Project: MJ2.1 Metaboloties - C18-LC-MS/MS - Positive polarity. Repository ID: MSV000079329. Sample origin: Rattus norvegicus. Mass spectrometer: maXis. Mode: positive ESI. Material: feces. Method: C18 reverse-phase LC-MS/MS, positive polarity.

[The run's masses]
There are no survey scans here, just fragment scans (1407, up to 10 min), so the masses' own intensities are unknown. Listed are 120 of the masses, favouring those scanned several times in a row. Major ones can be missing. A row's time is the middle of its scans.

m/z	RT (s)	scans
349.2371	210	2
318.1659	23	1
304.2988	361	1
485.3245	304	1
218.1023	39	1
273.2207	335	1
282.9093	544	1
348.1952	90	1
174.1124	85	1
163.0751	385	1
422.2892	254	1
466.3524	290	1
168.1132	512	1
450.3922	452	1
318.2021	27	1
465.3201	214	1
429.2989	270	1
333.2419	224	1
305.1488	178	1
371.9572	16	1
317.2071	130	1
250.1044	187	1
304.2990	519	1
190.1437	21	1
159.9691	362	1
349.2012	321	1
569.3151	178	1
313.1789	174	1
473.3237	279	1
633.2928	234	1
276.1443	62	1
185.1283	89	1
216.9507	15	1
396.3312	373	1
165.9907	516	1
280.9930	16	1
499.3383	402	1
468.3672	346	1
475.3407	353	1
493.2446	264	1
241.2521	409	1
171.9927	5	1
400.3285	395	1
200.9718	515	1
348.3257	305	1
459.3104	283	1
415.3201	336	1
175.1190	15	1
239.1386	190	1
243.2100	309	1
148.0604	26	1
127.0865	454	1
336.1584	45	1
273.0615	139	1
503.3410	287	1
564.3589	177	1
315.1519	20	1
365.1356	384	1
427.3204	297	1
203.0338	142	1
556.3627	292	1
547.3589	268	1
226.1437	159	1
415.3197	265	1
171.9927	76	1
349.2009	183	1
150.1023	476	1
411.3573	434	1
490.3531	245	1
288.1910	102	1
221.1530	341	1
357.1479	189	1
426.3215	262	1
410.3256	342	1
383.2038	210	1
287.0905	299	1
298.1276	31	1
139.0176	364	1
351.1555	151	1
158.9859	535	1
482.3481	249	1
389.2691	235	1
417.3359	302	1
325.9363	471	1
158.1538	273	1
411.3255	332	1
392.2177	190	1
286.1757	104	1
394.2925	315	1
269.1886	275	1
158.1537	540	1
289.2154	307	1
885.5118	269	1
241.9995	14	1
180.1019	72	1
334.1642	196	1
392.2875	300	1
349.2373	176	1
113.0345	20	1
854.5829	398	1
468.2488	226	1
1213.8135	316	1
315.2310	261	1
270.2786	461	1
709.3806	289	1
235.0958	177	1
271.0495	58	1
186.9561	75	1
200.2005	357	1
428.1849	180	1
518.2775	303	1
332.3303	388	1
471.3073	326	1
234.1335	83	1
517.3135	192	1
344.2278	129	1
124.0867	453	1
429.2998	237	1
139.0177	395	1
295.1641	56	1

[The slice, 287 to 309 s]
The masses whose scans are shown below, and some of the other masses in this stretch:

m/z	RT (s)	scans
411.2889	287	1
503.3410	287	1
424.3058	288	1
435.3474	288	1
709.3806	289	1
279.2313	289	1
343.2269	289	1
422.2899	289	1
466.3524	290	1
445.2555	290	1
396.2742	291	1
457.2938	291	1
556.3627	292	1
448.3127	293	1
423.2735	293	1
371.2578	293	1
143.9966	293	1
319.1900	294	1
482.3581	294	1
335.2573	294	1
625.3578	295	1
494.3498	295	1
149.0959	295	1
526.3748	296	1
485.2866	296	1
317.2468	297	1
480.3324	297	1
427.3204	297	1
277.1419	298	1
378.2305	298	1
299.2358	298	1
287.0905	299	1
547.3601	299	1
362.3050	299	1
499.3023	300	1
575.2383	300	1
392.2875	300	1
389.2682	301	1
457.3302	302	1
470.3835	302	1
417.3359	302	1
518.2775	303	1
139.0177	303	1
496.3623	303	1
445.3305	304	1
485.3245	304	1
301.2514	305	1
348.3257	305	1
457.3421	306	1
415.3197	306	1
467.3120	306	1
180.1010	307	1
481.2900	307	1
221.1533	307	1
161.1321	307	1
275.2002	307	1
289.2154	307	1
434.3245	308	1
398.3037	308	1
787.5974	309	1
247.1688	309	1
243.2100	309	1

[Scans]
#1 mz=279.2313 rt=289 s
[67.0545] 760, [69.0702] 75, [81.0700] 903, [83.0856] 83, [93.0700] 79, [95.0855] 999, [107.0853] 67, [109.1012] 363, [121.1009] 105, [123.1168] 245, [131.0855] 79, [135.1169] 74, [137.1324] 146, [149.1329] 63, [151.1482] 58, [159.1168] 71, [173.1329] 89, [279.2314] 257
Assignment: Ion formula C18H31O2+; adduct and structure open.
Peaks:
- 279.2314 precursor
- 151.1482 C11H19+
- 149.1329 C11H17+
- 137.1324 C10H17+
- 135.1169 C10H15+
- 131.0855 C10H11+
- 123.1168 C9H15+
- 121.1009 C9H13+
- 109.1012 C8H13+
- 107.0853 C8H11+
- 95.0855 C7H11+
- 93.0700 C7H9+
- 83.0856 C6H11+
- 81.0700 C6H9+
- 69.0702 C5H9+
- 67.0545 C5H7+

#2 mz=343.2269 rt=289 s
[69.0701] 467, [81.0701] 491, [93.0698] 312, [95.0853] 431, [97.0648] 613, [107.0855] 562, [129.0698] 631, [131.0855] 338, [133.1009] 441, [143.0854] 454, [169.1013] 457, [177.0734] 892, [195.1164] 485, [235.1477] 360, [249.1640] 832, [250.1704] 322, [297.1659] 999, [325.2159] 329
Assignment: Neutral losses: H2O to 325.2159. By mass alone: 169.1013 C13H13+, 143.0854 C11H11+, 133.1009 C10H13+, 131.0855 C10H11+, 129.0698 C10H9+, 107.0855 C8H11+, 97.0648 C6H9O+, 95.0853 C7H11+, 93.0698 C7H9+, 81.0701 C6H9+, 69.0701 C5H9+.

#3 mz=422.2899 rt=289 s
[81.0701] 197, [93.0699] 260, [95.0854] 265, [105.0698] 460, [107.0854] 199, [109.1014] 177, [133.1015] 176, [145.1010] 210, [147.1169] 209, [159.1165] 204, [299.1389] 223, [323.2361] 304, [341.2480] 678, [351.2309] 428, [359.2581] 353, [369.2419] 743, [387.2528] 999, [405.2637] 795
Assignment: C24H40NO5+; most likely C24H36O5 as [M+NH4]+. No structure assigned.
Peaks:
- 405.2637 C24H37O5+ (NH3 lost)
- 387.2528 C24H35O4+ (H2O + NH3 lost)
- 369.2419 C24H33O3+ (2 H2O + NH3 lost)
- 359.2581 C23H35O3+ (CH5NO2 lost)
- 351.2309 C24H31O2+
- 341.2480 C23H33O2+
- 323.2361 C23H31O+
- 159.1165 C12H15+
- 147.1169 C11H15+
- 145.1010 C11H13+
- 133.1015 C10H13+
- 109.1014 C8H13+
- 107.0854 C8H11+
- 105.0698 C8H9+
- 95.0854 C7H11+
- 93.0699 C7H9+
- 81.0701 C6H9+

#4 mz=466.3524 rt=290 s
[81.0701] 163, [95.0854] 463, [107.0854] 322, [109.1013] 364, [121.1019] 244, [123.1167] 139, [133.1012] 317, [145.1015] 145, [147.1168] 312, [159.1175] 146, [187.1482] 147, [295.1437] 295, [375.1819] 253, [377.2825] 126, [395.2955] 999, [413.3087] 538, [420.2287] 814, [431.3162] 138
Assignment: C27H48NO5+; most likely C27H44O5 as [M+NH4]+. No structure assigned.
Structure candidates for C27H44O5 [M+NH4]+, most likely first:
- CC(=CCCC(C)C1CCC2C3C(O)CC4CC(O)CCC4(C)C3CC(O)C12C)C(=O)O: 8%
- CC(C)CC1(O)CC(C)C2C1C(=O)C1C3C(O)C(O)C4CC(O)CCC4(C)C3CCC12C: 4%
- 22-Deoxyecdysone, CC(CCCC(C)(C)O)C1CCC2(O)C3=CC(=O)C4CC(O)C(O)CC4(C)C3CCC12C: 3%
- something else: 85%
Peaks:
- 431.3162 C27H43O4+ (H2O + NH3 lost)
- 395.2955 C27H39O2+
- 377.2825 C27H37O+
- 187.1482 C14H19+
- 159.1175 C12H15+
- 147.1168 C11H15+
- 145.1015 C11H13+
- 133.1012 C10H13+
- 123.1167 C9H15+
- 121.1019 C9H13+
- 109.1013 C8H13+
- 107.0854 C8H11+
- 95.0854 C7H11+
- 81.0701 C6H9+

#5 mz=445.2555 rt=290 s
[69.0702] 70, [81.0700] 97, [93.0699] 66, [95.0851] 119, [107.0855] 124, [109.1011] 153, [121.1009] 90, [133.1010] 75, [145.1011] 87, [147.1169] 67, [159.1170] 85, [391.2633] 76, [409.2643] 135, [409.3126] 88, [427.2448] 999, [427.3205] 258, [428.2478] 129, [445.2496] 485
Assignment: C24H38NaO6+; most likely C24H38O6 as [M+Na]+. No structure assigned.
Peaks:
- 427.2448 C24H36NaO5+ (H2O lost)
- 159.1170 C12H15+
- 147.1169 C11H15+
- 145.1011 C11H13+
- 133.1010 C10H13+
- 121.1009 C9H13+
- 109.1011 C8H13+
- 107.0855 C8H11+
- 95.0851 C7H11+
- 93.0699 C7H9+
- 81.0700 C6H9+
- 69.0702 C5H9+

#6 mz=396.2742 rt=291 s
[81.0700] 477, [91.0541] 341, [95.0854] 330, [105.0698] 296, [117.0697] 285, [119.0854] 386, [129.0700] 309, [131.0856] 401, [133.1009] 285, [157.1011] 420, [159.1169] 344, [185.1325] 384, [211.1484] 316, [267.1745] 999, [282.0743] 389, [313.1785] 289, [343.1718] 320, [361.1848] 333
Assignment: C22H38NO5+; most likely C22H34O5 as [M+NH4]+. No structure assigned.
Peaks:
- 267.1745 C19H23O+
- 211.1484 C16H19+
- 185.1325 C14H17+
- 159.1169 C12H15+
- 157.1011 C12H13+
- 133.1009 C10H13+
- 131.0856 C10H11+
- 129.0700 C10H9+
- 119.0854 C9H11+
- 117.0697 C9H9+
- 105.0698 C8H9+
- 95.0854 C7H11+
- 91.0541 C7H7+
- 81.0700 C6H9+

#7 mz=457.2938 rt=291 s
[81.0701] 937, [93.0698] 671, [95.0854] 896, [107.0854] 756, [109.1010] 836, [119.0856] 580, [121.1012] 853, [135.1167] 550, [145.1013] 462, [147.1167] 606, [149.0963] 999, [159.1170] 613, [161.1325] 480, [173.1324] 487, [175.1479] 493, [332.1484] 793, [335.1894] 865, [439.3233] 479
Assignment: Ion formula C28H41O5+; adduct and structure open.
Peaks:
- 175.1479 C13H19+
- 173.1324 C13H17+
- 161.1325 C12H17+
- 159.1170 C12H15+
- 149.0963 C10H13O+
- 147.1167 C11H15+
- 145.1013 C11H13+
- 135.1167 C10H15+
- 121.1012 C9H13+
- 119.0856 C9H11+
- 109.1010 C8H13+
- 107.0854 C8H11+
- 95.0854 C7H11+
- 93.0698 C7H9+
- 81.0701 C6H9+

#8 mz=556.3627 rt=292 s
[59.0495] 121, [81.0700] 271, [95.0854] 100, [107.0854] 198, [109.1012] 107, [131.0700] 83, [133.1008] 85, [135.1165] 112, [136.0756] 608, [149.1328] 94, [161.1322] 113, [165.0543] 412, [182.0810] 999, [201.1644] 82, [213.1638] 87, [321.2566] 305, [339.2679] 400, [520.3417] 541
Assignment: [M+H]+ of C33H49NO6: Tyr-DCA, CC(CCC(=O)NC(Cc1ccc(O)cc1)C(=O)O)C1CCC2C3CCC4CC(O)CCC4(C)C3CC(O)C12C, or an isomer much like it.
Structure candidates for C33H49NO6 [M+H]+, most likely first:
- Tyr-DCA, CC(CCC(=O)NC(Cc1ccc(O)cc1)C(=O)O)C1CCC2C3CCC4CC(O)CCC4(C)C3CC(O)C12C: 42%
- Tyr-CDCA, CC(CCC(=O)NC(Cc1ccc(O)cc1)C(=O)O)C1CCC2C3C(O)CC4CC(O)CCC4(C)C3CCC12C: 8%
- something else: 50%
Peaks:
- 520.3417 C33H46NO4+ (2 H2O lost)
- 339.2679 C24H35O+
- 321.2566 C24H33+
- 213.1638 C16H21+
- 201.1644 C15H21+
- 182.0810 C9H12NO3+
- 165.0543 C9H9O3+
- 161.1322 C12H17+
- 149.1328 C11H17+
- 136.0756 C8H10NO+
- 135.1165 C10H15+
- 133.1008 C10H13+
- 131.0700 C6H11O3+
- 109.1012 C8H13+
- 107.0854 C8H11+
- 95.0854 C7H11+
- 81.0700 C6H9+
- 59.0495 C3H7O+

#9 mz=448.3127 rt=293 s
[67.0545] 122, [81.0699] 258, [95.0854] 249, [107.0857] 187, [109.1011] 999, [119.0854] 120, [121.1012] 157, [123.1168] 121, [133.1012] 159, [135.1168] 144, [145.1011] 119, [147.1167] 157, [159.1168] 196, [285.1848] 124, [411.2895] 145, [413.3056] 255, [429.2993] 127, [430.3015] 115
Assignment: Ion formula C27H43O5+; adduct and structure open. The selected precursor is its M+1 isotope peak.

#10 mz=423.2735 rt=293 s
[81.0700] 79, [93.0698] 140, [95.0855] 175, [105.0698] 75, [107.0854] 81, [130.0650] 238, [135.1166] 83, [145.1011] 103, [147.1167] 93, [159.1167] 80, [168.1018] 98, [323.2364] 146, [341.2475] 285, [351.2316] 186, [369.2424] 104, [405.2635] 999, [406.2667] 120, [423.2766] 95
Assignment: Comes out with scan 5, and together they fit one molecule, C24H38O6, as [M+Na]+ there and [M+H]+ here. So this ion is probably C24H39O6+.
Peaks:
- 423.2766 precursor
- 405.2635 C24H37O5+ (H2O lost)
- 369.2424 C24H33O3+ (3 H2O lost)
- 351.2316 C24H31O2+
- 341.2475 C23H33O2+
- 323.2364 C23H31O+
- 159.1167 C12H15+
- 147.1167 C11H15+
- 145.1011 C11H13+
- 135.1166 C10H15+
- 107.0854 C8H11+
- 105.0698 C8H9+
- 95.0855 C7H11+
- 93.0698 C7H9+
- 81.0700 C6H9+

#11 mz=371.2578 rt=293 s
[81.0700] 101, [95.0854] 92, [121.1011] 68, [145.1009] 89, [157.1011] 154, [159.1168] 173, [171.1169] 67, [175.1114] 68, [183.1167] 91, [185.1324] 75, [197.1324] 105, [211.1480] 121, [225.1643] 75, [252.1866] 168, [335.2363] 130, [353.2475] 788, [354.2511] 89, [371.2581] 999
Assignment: Ion formula C24H35O3+; adduct and structure open.
Peaks:
- 371.2581 precursor
- 353.2475 C24H33O2+ (H2O lost)
- 335.2363 C24H31O+ (2 H2O lost)
- 252.1866 C19H24+•
- 225.1643 C17H21+
- 211.1480 C16H19+
- 197.1324 C15H17+
- 185.1324 C14H17+
- 183.1167 C14H15+
- 175.1114 C12H15O+
- 171.1169 C13H15+
- 159.1168 C12H15+
- 157.1011 C12H13+
- 145.1009 C11H13+
- 121.1011 C9H13+
- 95.0854 C7H11+
- 81.0700 C6H9+

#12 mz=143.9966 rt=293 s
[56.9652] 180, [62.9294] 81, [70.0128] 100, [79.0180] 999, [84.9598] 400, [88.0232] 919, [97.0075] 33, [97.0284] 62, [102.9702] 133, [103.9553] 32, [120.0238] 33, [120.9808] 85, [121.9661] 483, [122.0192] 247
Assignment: By mass alone: 97.0284 C5H5O2+, 79.0180 C5H3O+.

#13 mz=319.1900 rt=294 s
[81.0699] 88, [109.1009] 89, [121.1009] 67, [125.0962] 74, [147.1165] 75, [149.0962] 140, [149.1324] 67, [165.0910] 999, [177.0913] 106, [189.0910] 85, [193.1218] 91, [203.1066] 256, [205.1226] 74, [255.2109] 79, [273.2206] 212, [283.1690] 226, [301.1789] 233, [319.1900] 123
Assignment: Ion formula C19H27O4+; adduct and structure open.
Peaks:
- 319.1900 precursor
- 301.1789 C19H25O3+ (H2O lost)
- 283.1690 C19H23O2+ (2 H2O lost)
- 205.1226 C13H17O2+
- 203.1066 C13H15O2+
- 193.1218 C12H17O2+
- 189.0910 C12H13O2+
- 177.0913 C11H13O2+
- 165.0910 C10H13O2+
- 149.1324 C11H17+
- 149.0962 C10H13O+
- 147.1165 C11H15+
- 125.0962 C8H13O+
- 121.1009 C9H13+
- 109.1009 C8H13+
- 81.0699 C6H9+

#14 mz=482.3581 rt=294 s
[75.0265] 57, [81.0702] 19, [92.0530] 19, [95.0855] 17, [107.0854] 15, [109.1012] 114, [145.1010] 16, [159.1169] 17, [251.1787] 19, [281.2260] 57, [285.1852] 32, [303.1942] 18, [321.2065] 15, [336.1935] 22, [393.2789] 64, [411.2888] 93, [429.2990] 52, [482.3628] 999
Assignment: By mass alone: 159.1169 C12H15+, 145.1010 C11H13+, 109.1012 C8H13+, 107.0854 C8H11+, 95.0855 C7H11+, 81.0702 C6H9+.

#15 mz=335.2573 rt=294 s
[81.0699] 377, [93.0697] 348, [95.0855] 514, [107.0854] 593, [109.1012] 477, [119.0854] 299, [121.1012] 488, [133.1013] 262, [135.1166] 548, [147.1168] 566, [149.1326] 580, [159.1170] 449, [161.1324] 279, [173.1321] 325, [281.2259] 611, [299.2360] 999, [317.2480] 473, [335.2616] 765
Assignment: Formula C21H34O3, ion [M+H]+. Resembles 11-Keto-pregnanediol (CC(O)C1CCC2C3CCC4CC(O)CCC4(C)C3C(=O)CC12C) but not peak for peak; possibly an isomer.
Peaks:
- 335.2616 precursor
- 317.2480 C21H33O2+ (H2O lost)
- 299.2360 C21H31O+ (2 H2O lost)
- 281.2259 C21H29+ (3 H2O lost)
- 173.1321 C13H17+
- 161.1324 C12H17+
- 159.1170 C12H15+
- 149.1326 C11H17+
- 147.1168 C11H15+
- 135.1166 C10H15+
- 133.1013 C10H13+
- 121.1012 C9H13+
- 119.0854 C9H11+
- 109.1012 C8H13+
- 107.0854 C8H11+
- 95.0855 C7H11+

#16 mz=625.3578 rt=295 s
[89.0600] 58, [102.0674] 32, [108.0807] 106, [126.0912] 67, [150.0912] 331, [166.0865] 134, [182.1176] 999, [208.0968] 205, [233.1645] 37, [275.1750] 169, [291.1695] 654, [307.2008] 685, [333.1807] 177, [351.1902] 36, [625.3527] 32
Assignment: Ion formula probably C34H49N4O7+.
Peaks:
- 625.3527 precursor
- 333.1807 C18H25N2O4+
- 307.2008 C17H27N2O3+
- 291.1695 C16H23N2O3+
- 275.1750 C16H23N2O2+
- 208.0968 C11H14NO3+
- 182.1176 C10H16NO2+
- 166.0865 C9H12NO2+
- 150.0912 C9H12NO+
- 126.0912 C7H12NO+
- 108.0807 C7H10N+

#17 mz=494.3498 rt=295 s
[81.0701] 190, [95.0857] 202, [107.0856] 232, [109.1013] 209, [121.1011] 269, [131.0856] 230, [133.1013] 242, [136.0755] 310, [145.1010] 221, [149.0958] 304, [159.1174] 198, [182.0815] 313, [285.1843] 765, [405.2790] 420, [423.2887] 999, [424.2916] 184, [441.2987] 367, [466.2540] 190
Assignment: Ion formula probably C28H48NO6+.
Peaks:
- 441.2987 C28H41O4+ (2 H2O + NH3 lost)
- 423.2887 C28H39O3+
- 405.2790 C28H37O2+
- 182.0815 C9H12NO3+
- 159.1174 C12H15+
- 149.0958 C10H13O+
- 145.1010 C11H13+
- 133.1013 C10H13+
- 131.0856 C10H11+
- 121.1011 C9H13+
- 109.1013 C8H13+
- 107.0856 C8H11+
- 95.0857 C7H11+
- 81.0701 C6H9+

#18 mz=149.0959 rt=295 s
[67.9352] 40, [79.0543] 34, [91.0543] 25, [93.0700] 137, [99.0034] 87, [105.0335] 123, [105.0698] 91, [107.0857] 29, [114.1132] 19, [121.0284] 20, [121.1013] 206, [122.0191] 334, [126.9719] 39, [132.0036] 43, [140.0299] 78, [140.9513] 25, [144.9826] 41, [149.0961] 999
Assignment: Ion formula C10H13O+; adduct and structure open.

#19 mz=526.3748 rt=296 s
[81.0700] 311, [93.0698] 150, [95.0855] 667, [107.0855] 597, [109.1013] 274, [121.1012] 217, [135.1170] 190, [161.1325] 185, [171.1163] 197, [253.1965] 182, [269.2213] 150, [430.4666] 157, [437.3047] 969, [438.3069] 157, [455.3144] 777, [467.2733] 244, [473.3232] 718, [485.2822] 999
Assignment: By mass alone: 171.1163 C13H15+, 161.1325 C12H17+, 135.1170 C10H15+, 121.1012 C9H13+, 109.1013 C8H13+, 107.0855 C8H11+, 95.0855 C7H11+, 93.0698 C7H9+, 81.0700 C6H9+.

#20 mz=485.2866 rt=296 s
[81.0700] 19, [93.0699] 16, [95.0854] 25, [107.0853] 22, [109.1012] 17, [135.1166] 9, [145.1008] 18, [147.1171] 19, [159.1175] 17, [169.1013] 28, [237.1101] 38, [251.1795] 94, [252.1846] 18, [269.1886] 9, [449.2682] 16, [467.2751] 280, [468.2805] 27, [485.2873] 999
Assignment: C27H42NaO6+; most likely C27H42O6 as [M+Na]+. No structure assigned. Likely class: Steroids and steroid derivatives.
Peaks:
- 485.2873 precursor
- 467.2751 C27H40NaO5+ (H2O lost)
- 251.1795 C19H23+
- 237.1101 C11H18NaO4+
- 169.1013 C13H13+
- 159.1175 C12H15+
- 147.1171 C11H15+
- 145.1008 C11H13+
- 109.1012 C8H13+
- 107.0853 C8H11+
- 95.0854 C7H11+
- 93.0699 C7H9+
- 81.0700 C6H9+

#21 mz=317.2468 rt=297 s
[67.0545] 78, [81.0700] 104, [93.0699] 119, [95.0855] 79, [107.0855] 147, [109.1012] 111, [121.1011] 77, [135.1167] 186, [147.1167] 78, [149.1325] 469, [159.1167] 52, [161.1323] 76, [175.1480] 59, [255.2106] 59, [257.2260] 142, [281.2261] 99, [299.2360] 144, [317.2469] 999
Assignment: Comes out with scan 15, and the two masses fit one molecule, C21H34O3, as [M+H]+ there and [M+H-H2O]+ here. So this ion is probably C21H33O2+.
Peaks:
- 317.2469 precursor
- 299.2360 C21H31O+ (H2O lost)
- 281.2261 C21H29+ (2 H2O lost)
- 257.2260 C19H29+ (C2H4O2 lost)
- 255.2106 C19H27+ (C2H6O2 lost)
- 175.1480 C13H19+
- 161.1323 C12H17+
- 159.1167 C12H15+
- 149.1325 C11H17+
- 147.1167 C11H15+
- 135.1167 C10H15+
- 121.1011 C9H13+
- 109.1012 C8H13+
- 107.0855 C8H11+
- 95.0855 C7H11+
- 93.0699 C7H9+
- 81.0700 C6H9+
- 67.0545 C5H7+

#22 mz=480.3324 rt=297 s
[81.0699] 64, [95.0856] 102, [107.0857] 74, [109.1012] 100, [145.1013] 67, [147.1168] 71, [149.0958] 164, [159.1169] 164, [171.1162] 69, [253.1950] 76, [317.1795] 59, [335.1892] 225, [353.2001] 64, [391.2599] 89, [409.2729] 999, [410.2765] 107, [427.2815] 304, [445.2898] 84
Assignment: Comes out with scan 20, and together they fit one molecule, C27H42O6, as [M+Na]+ there and [M+NH4]+ here. That would make the ion C27H46NO6+.
Peaks:
- 409.2729 C27H37O3+
- 253.1950 C19H25+
- 171.1162 C13H15+
- 159.1169 C12H15+
- 149.0958 C10H13O+
- 147.1168 C11H15+
- 145.1013 C11H13+
- 109.1012 C8H13+
- 107.0857 C8H11+
- 95.0856 C7H11+
- 81.0699 C6H9+

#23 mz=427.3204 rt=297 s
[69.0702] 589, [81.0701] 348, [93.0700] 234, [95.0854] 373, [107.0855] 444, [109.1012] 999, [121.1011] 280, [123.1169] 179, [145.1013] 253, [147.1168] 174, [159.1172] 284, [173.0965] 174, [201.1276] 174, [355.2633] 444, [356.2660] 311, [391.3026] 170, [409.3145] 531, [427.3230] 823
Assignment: Ion formula probably C28H43O3+.
Peaks:
- 427.3230 precursor
- 355.2633 C24H35O2+ (C4H8O lost)
- 201.1276 C14H17O+
- 173.0965 C12H13O+
- 159.1172 C12H15+
- 147.1168 C11H15+
- 145.1013 C11H13+
- 123.1169 C9H15+
- 121.1011 C9H13+
- 109.1012 C8H13+
- 107.0855 C8H11+
- 95.0854 C7H11+
- 93.0700 C7H9+
- 81.0701 C6H9+
- 69.0702 C5H9+

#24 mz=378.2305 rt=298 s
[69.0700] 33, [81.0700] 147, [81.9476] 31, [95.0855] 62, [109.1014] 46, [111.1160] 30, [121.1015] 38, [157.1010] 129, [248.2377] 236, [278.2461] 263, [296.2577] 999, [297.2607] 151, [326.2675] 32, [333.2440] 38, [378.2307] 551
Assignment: By mass alone: 157.1010 C12H13+, 95.0855 C7H11+, 81.0700 C6H9+. Formula candidates: C18H36NO5S+, score 0.39.

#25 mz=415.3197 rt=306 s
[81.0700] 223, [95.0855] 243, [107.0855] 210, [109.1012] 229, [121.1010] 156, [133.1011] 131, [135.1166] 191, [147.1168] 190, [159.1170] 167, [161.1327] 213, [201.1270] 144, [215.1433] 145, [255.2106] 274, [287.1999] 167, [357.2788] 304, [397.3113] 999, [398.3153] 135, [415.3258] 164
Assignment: Ion formula C27H43O3+; adduct and structure open.
Peaks:
- 397.3113 C27H41O2+ (H2O lost)
- 357.2788 C24H37O2+ (C3H6O lost)
- 287.1999 C19H27O2+
- 255.2106 C19H27+
- 215.1433 C15H19O+
- 201.1270 C14H17O+
- 161.1327 C12H17+
- 159.1170 C12H15+
- 147.1168 C11H15+
- 135.1166 C10H15+
- 133.1011 C10H13+
- 121.1010 C9H13+
- 109.1012 C8H13+
- 107.0855 C8H11+
- 95.0855 C7H11+
- 81.0700 C6H9+

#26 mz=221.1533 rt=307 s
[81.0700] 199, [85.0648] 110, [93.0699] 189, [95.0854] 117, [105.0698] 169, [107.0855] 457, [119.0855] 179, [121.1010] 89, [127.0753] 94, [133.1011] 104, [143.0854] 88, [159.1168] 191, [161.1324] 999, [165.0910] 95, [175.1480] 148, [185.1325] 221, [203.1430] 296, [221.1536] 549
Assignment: Ion formula C14H21O2+; adduct and structure open.
Peaks:
- 221.1536 precursor
- 203.1430 C14H19O+ (H2O lost)
- 185.1325 C14H17+ (2 H2O lost)
- 175.1480 C13H19+ (CH2O2 lost)
- 165.0910 C10H13O2+ (C4H8 lost)
- 161.1324 C12H17+ (C2H4O2 lost)
- 159.1168 C12H15+ (C2H6O2 lost)
- 143.0854 C11H11+
- 133.1011 C10H13+ (C4H8O2 lost)
- 127.0753 C7H11O2+ (C7H10 lost)
- 121.1010 C9H13+
- 119.0855 C9H11+
- 107.0855 C8H11+
- 105.0698 C8H9+
- 95.0854 C7H11+
- 93.0699 C7H9+
- 85.0648 C5H9O+
- 81.0700 C6H9+

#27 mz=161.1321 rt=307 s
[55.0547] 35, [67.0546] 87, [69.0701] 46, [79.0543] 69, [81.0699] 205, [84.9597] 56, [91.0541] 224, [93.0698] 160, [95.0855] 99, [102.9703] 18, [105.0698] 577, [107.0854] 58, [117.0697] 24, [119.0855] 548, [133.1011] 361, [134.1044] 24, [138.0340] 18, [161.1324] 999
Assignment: Ion formula C12H17+; adduct and structure open.
Peaks:
- 161.1324 precursor
- 133.1011 C10H13+ (C2H4 lost)
- 119.0855 C9H11+ (C3H6 lost)
- 117.0697 C9H9+ (C3H8 lost)
- 107.0854 C8H11+ (C4H6 lost)
- 105.0698 C8H9+ (C4H8 lost)
- 95.0855 C7H11+ (C5H6 lost)
- 93.0698 C7H9+ (C5H8 lost)
- 91.0541 C7H7+ (C5H10 lost)
- 81.0699 C6H9+ (C6H8 lost)
- 79.0543 C6H7+ (C6H10 lost)
- 69.0701 C5H9+ (C7H8 lost)
- 67.0546 C5H7+ (C7H10 lost)
- 55.0547 C4H7+

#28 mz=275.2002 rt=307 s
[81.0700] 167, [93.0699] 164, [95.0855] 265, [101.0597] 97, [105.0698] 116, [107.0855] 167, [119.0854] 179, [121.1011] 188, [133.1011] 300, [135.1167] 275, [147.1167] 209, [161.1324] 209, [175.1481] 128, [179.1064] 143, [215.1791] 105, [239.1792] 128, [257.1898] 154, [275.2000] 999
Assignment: Ion formula C18H27O2+; adduct and structure open.
Peaks:
- 275.2000 precursor
- 257.1898 C18H25O+ (H2O lost)
- 239.1792 C18H23+ (2 H2O lost)
- 215.1791 C16H23+ (C2H4O2 lost)
- 179.1064 C11H15O2+ (C7H12 lost)
- 175.1481 C13H19+
- 161.1324 C12H17+
- 147.1167 C11H15+
- 135.1167 C10H15+
- 133.1011 C10H13+
- 121.1011 C9H13+
- 119.0854 C9H11+
- 107.0855 C8H11+
- 105.0698 C8H9+
- 101.0597 C5H9O2+
- 95.0855 C7H11+
- 93.0699 C7H9+
- 81.0700 C6H9+

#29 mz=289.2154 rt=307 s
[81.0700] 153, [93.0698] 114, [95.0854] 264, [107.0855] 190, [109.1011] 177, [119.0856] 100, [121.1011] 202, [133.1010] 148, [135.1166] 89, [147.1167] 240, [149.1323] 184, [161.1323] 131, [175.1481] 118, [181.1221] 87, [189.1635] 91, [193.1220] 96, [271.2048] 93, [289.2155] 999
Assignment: Ion formula C19H29O2+; adduct and structure open.
Peaks:
- 289.2155 precursor
- 271.2048 C19H27O+ (H2O lost)
- 193.1220 C12H17O2+ (C7H12 lost)
- 189.1635 C14H21+
- 181.1221 C11H17O2+
- 175.1481 C13H19+
- 161.1323 C12H17+
- 149.1323 C11H17+
- 147.1167 C11H15+
- 135.1166 C10H15+
- 133.1010 C10H13+
- 121.1011 C9H13+
- 119.0856 C9H11+
- 109.1011 C8H13+
- 107.0855 C8H11+
- 95.0854 C7H11+
- 93.0698 C7H9+
- 81.0700 C6H9+

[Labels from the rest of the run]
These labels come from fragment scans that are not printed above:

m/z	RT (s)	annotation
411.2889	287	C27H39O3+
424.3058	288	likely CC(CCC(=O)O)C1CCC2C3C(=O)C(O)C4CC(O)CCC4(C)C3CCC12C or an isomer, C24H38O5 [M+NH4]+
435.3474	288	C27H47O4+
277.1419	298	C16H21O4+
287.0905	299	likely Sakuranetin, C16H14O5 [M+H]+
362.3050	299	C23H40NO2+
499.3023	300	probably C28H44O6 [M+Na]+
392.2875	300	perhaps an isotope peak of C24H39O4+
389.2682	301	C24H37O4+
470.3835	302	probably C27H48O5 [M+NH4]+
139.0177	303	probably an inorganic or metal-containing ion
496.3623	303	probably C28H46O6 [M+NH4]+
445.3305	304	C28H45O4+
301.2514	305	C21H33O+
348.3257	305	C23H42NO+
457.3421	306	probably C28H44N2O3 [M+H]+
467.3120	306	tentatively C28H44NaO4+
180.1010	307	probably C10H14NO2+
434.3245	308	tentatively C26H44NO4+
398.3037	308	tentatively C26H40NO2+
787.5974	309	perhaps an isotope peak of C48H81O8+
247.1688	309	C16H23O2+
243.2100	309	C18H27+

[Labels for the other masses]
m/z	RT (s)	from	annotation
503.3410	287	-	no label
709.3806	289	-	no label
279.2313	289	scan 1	C18H31O2+
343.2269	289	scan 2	no label
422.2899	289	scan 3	probably C24H36O5 [M+NH4]+
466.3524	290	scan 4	probably C27H44O5 [M+NH4]+
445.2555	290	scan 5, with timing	probably [M+Na]+ of the molecule that gives 423.2735 (C24H38O6)
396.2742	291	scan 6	probably C22H34O5 [M+NH4]+
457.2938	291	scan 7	C28H41O5+
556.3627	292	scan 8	Tyr-DCA or an isomer, C33H49NO6 [M+H]+
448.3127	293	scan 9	perhaps an isotope peak of C27H43O5+
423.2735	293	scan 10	probably C24H38O6 [M+H]+
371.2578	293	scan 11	C24H35O3+
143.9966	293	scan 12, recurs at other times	no label (perhaps background, or a peak's tail)
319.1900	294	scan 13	C19H27O4+
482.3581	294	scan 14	no label
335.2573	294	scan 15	tentatively 11-Keto-pregnanediol or an isomer, C21H34O3 [M+H]+
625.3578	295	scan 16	tentatively C34H49N4O7+
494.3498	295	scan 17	tentatively C28H48NO6+
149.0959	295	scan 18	probably C10H13O+
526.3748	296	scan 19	no label
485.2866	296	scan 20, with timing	probably [M+Na]+ of the molecule that gives 480.3324 (C27H42O6)
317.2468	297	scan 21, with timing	probably [M+H-H2O]+ of the molecule that gives 335.2573 (tentatively 11-Keto-pregnanediol or an isomer)
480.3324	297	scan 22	probably C27H42O6 [M+NH4]+
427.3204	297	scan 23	tentatively C28H43O3+
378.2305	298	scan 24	no label
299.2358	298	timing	probably [M+H-2H2O]+ of the molecule that gives 335.2573 (tentatively 11-Keto-pregnanediol or an isomer)
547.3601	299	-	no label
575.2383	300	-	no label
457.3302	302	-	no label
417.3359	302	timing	probably [M+H-2H2O]+ of the molecule that gives 470.3835 (C27H48O5)
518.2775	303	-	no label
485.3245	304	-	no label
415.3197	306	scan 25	C27H43O3+
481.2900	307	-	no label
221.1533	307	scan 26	C14H21O2+
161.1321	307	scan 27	C12H17+
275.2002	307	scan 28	C18H27O2+
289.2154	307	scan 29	C19H29O2+

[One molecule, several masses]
- At 293 s, 2 masses probably come from one molecule, C24H38O6: 423.2735 [M+H]+ and 445.2555 [M+Na]+.
- At 294 s, 3 masses probably come from one molecule, tentatively 11-Keto-pregnanediol or an isomer (C21H34O3): 335.2573 [M+H]+, 317.2468 [M+H-H2O]+ and 299.2358 [M+H-2H2O]+.
- At 297 s, 2 masses probably come from one molecule, C27H42O6: 480.3324 [M+NH4]+ and 485.2866 [M+Na]+.
- At 302 s, 2 masses probably come from one molecule, C27H48O5: 470.3835 [M+NH4]+ and 417.3359 [M+H-2H2O]+.